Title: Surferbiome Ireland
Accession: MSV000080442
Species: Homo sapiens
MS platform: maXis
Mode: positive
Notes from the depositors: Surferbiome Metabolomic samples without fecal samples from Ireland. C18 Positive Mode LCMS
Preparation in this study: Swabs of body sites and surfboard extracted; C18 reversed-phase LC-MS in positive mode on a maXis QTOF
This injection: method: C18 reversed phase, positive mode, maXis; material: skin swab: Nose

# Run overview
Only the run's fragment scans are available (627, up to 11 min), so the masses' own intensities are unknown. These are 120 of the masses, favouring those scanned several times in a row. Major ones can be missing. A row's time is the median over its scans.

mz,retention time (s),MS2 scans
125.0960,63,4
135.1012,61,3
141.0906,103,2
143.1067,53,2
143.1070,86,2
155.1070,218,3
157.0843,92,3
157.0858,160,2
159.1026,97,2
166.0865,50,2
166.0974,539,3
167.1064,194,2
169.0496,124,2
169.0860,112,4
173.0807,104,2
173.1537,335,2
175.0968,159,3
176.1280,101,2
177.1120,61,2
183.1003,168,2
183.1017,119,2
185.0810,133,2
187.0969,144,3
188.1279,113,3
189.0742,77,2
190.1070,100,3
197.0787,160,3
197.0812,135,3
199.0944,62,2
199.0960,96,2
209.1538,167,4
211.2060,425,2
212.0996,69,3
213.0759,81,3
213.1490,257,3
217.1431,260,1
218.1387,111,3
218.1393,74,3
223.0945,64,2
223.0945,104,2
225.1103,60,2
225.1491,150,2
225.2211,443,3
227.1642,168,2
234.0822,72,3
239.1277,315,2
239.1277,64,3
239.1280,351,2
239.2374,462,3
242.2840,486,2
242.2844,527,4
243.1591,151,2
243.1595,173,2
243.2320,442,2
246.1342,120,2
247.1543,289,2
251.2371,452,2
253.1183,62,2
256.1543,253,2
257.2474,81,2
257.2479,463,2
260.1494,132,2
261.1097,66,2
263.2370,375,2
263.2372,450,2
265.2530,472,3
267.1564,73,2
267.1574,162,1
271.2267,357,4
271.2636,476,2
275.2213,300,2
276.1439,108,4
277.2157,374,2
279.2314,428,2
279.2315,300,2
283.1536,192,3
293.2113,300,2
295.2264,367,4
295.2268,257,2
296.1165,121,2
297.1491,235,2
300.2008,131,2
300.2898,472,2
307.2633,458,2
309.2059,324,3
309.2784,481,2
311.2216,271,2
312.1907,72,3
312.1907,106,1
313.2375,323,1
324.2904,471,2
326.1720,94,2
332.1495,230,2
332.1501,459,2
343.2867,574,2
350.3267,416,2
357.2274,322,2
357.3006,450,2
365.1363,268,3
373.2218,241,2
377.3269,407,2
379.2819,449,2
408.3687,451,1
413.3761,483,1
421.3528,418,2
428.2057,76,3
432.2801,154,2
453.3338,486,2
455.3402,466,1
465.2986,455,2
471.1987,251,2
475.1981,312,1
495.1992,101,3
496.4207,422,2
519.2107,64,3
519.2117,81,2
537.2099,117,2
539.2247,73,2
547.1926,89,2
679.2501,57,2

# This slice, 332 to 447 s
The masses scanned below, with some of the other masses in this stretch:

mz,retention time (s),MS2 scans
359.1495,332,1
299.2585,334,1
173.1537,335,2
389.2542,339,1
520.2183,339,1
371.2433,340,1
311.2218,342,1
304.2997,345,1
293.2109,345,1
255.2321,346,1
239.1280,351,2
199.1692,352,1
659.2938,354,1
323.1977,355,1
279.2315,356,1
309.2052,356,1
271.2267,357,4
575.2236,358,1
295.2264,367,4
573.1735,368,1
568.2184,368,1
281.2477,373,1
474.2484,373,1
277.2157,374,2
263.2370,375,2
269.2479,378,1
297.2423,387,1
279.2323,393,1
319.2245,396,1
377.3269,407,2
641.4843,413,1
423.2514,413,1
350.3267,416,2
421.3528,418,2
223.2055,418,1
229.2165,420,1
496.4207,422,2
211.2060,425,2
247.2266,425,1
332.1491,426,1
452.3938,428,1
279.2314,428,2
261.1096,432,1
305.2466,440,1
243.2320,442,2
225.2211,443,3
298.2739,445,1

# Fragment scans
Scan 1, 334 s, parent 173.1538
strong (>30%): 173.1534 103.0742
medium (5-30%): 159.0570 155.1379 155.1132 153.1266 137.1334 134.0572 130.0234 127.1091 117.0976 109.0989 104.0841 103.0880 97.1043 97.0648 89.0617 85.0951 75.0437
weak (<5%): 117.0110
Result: Likely formula C10H20O2 ([M+H]+, ion C10H21O2+).

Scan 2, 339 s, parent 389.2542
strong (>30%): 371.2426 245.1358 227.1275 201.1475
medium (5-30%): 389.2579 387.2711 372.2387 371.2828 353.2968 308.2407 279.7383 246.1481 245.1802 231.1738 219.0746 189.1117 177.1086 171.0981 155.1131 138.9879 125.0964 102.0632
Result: Ion formula C20H37O7+; adduct and structure open. This scan alone may not settle the call. Some main peaks are unassigned, so the spectrum may be mixed.

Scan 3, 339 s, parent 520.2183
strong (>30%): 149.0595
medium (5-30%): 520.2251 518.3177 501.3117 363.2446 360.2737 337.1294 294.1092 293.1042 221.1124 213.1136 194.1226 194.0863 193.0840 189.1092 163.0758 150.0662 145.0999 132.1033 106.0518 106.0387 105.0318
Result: Ion formula C26H34NO10+; adduct and structure open. Likely class: Benzene and substituted derivatives. This scan alone may not settle the call.
Assigned peaks:
  337.1294 = C17H21O7+
  293.1042 = C18H15NO3+•
  163.0758 = C10H11O2+
  149.0595 = C9H9O2+

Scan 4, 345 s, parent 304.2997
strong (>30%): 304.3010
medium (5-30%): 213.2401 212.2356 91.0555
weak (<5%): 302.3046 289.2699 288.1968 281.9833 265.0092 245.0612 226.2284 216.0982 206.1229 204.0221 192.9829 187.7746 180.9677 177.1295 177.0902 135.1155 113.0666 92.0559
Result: Ion formula C21H38N+; adduct and structure open. This scan alone may not settle the call.

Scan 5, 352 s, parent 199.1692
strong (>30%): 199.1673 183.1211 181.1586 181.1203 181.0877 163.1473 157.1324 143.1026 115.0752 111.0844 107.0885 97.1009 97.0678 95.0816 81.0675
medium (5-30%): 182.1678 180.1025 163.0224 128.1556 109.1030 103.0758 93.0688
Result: Precursor loses H2O to 181.1586, 2 H2O to 163.1473. Small ions: 103.0758 C5H11O2+, 97.1009 C7H13+.

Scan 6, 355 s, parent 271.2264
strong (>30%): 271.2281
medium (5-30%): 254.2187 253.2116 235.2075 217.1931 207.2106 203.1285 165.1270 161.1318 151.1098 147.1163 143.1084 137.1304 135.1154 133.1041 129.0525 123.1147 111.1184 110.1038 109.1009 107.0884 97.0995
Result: Ion formula C16H31O3+; adduct and structure open. This scan alone may not settle the call. Some main peaks are unassigned, so the spectrum may be mixed.

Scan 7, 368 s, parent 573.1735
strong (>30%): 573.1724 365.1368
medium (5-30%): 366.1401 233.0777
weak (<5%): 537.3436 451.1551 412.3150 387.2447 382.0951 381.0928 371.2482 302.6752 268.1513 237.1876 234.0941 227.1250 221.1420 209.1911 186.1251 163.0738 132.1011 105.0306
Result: Likely formula C30H30O10 ([M+Na]+, ion C30H30NaO10+). Likely class: Benzene and substituted derivatives. Another ion of the same compound would help confirm this.
Assigned peaks:
  573.1724 = precursor
  381.0928 = C19H18NaO7+
  233.0777 = C11H14NaO4+
  227.1250 = C10H20NaO4+
  163.0738 = C8H12NaO2+
  105.0306 = C5H6NaO+

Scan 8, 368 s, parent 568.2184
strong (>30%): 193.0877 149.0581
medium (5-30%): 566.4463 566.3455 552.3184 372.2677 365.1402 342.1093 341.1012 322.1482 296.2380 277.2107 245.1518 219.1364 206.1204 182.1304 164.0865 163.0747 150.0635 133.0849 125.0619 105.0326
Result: Comes out with scan 7, and the two masses fit one molecule, C30H30O10, as [M+Na]+ there and [M+NH4]+ here. The ion is then C30H34NO10+.

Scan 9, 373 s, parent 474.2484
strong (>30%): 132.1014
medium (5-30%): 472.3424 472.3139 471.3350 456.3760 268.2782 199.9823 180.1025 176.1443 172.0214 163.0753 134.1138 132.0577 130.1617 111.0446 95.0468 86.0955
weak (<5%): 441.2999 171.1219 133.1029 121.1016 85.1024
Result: Ion formula probably C26H36NO7+. This scan alone may not settle the call.
Assigned peaks:
  180.1025 = C10H14NO2+
  176.1443 = C12H18N+
  163.0753 = C10H11O2+
  132.1014 = C6H14NO2+
  121.1016 = C9H13+
  111.0446 = C6H7O2+
  86.0955 = C5H12N+

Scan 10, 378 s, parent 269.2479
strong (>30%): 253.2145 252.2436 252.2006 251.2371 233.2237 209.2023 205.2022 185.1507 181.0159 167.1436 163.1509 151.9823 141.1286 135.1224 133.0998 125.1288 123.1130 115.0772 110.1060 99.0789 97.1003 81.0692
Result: Ion formula C17H33O2+; adduct and structure open. Some main peaks are unassigned, so the spectrum may be mixed.

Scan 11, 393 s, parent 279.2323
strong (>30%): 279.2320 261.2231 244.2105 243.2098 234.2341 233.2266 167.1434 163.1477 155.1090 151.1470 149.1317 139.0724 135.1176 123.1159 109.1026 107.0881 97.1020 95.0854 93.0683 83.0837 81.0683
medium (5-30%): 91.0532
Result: Ion formula C18H31O2+; adduct and structure open.

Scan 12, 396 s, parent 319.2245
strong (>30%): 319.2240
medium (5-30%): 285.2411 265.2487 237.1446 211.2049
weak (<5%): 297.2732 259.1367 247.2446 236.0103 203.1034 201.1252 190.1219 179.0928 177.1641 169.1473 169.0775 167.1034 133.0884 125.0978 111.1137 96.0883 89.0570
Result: Ion formula probably C15H31N2O5+. This spectrum alone may not be enough to confirm it.

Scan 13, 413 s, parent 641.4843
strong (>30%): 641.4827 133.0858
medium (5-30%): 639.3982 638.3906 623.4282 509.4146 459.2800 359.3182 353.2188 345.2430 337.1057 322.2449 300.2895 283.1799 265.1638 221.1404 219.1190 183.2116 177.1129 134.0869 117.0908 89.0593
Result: Ion formula probably C33H69O11+.

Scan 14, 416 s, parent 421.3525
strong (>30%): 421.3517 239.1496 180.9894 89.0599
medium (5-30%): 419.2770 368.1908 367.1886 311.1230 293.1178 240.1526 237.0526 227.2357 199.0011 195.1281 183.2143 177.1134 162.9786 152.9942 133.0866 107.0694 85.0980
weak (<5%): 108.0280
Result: Likely formula C23H48O6 ([M+H]+, ion C23H49O6+). Some main peaks are unassigned, so the spectrum may be mixed.

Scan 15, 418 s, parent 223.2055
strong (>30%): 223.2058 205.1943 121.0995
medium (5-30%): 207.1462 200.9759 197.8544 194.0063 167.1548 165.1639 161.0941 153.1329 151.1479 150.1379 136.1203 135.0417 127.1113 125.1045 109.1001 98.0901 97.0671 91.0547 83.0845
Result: Ion formula C15H27O+; adduct and structure open. Some main peaks are unassigned, so the spectrum may be mixed.

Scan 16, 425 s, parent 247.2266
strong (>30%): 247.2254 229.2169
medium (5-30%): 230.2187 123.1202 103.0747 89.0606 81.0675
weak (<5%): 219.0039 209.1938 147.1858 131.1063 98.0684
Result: Ion formula probably C14H31O3+. This scan alone may not settle the call.
Assigned peaks:
  247.2254 = precursor
  229.2169 = C14H29O2+
  131.1063 = C7H15O2+
  103.0747 = C5H11O2+

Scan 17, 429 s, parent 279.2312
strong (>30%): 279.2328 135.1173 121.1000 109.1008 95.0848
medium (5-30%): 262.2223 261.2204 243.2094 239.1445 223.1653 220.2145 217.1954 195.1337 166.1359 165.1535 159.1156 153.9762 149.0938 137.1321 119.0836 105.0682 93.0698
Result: Ion formula probably C18H31O2+.

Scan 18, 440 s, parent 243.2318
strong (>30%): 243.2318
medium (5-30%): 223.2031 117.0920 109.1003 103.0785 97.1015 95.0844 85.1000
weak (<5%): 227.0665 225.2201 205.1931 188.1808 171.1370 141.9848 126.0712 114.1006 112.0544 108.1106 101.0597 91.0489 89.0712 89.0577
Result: Precursor loses H2O to 225.2201. Small ions: 117.0920 C6H13O2+, 97.1015 C7H13+.

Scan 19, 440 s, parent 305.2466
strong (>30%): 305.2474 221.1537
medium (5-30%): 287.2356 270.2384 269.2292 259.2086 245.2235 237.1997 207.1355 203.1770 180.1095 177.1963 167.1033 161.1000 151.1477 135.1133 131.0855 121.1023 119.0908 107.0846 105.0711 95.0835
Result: Ion formula probably C20H33O2+. Some main peaks are unassigned, so the spectrum may be mixed.

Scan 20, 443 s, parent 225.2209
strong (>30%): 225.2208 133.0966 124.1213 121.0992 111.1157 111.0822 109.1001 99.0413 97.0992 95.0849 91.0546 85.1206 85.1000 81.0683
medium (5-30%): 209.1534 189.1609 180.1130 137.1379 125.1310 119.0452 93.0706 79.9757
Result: Ion formula C15H29O+; adduct and structure open. This scan alone may not settle the call. Some main peaks are unassigned, so the spectrum may be mixed.

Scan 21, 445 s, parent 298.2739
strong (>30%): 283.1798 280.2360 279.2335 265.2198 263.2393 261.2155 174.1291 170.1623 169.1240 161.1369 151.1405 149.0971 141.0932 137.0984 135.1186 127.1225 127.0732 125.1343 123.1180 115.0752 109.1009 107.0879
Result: Ion formula probably C18H36NO2+. Some main peaks are unassigned, so the spectrum may be mixed.

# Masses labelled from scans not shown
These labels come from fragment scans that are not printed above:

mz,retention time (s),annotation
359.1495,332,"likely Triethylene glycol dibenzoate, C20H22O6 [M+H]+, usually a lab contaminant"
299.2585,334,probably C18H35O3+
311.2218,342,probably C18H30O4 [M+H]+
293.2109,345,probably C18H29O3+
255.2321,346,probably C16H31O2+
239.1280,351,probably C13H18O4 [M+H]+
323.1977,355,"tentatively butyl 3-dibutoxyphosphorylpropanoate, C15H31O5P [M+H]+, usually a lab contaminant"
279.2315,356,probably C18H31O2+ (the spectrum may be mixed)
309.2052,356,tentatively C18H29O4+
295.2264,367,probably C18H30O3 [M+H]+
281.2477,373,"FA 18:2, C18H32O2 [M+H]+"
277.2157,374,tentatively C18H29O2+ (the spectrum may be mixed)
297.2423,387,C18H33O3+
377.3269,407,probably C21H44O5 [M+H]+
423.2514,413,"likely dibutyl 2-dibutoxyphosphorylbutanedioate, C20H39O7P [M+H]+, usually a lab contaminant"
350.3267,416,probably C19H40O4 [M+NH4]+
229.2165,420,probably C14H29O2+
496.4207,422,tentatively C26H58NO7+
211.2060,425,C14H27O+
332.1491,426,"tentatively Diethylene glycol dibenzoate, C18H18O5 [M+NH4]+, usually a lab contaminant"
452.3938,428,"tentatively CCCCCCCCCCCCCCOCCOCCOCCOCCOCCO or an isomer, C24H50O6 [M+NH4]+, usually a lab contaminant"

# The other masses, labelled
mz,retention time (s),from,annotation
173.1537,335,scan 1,probably C10H20O2 [M+H]+
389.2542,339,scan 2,probably C20H37O7+ (the spectrum may be mixed)
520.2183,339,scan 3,probably C26H34NO10+
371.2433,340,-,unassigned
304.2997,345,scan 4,probably C21H38N+
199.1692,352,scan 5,unassigned
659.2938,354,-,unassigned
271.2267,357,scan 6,probably C16H31O3+ (the spectrum may be mixed)
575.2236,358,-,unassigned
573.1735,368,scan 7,probably C30H30O10 [M+Na]+
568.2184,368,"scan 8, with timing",probably [M+NH4]+ of the molecule that gives 573.1735 (C30H30O10)
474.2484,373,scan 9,tentatively C26H36NO7+
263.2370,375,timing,probably [M+H-H2O]+ of the molecule that gives 281.2477 (FA 18:2)
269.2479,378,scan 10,probably C17H33O2+ (the spectrum may be mixed)
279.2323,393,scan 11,probably C18H31O2+
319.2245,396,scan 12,tentatively C15H31N2O5+
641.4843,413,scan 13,tentatively C33H69O11+
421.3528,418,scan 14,probably C23H48O6 [M+H]+ (the spectrum may be mixed)
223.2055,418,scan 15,probably C15H27O+ (the spectrum may be mixed)
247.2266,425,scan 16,tentatively C14H31O3+
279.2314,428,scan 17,tentatively C18H31O2+
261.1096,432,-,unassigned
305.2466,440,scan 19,tentatively C20H33O2+ (the spectrum may be mixed)
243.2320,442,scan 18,unassigned
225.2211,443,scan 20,probably C15H29O+ (the spectrum may be mixed)
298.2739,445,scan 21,tentatively C18H36NO2+ (the spectrum may be mixed)

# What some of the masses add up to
- At 368 s, 2 masses probably come from one molecule, C30H30O10: 573.1735 [M+Na]+ and 568.2184 [M+NH4]+.
- At 373 s, 2 masses probably come from one molecule, FA 18:2 (C18H32O2): 281.2477 [M+H]+ and 263.2370 [M+H-H2O]+.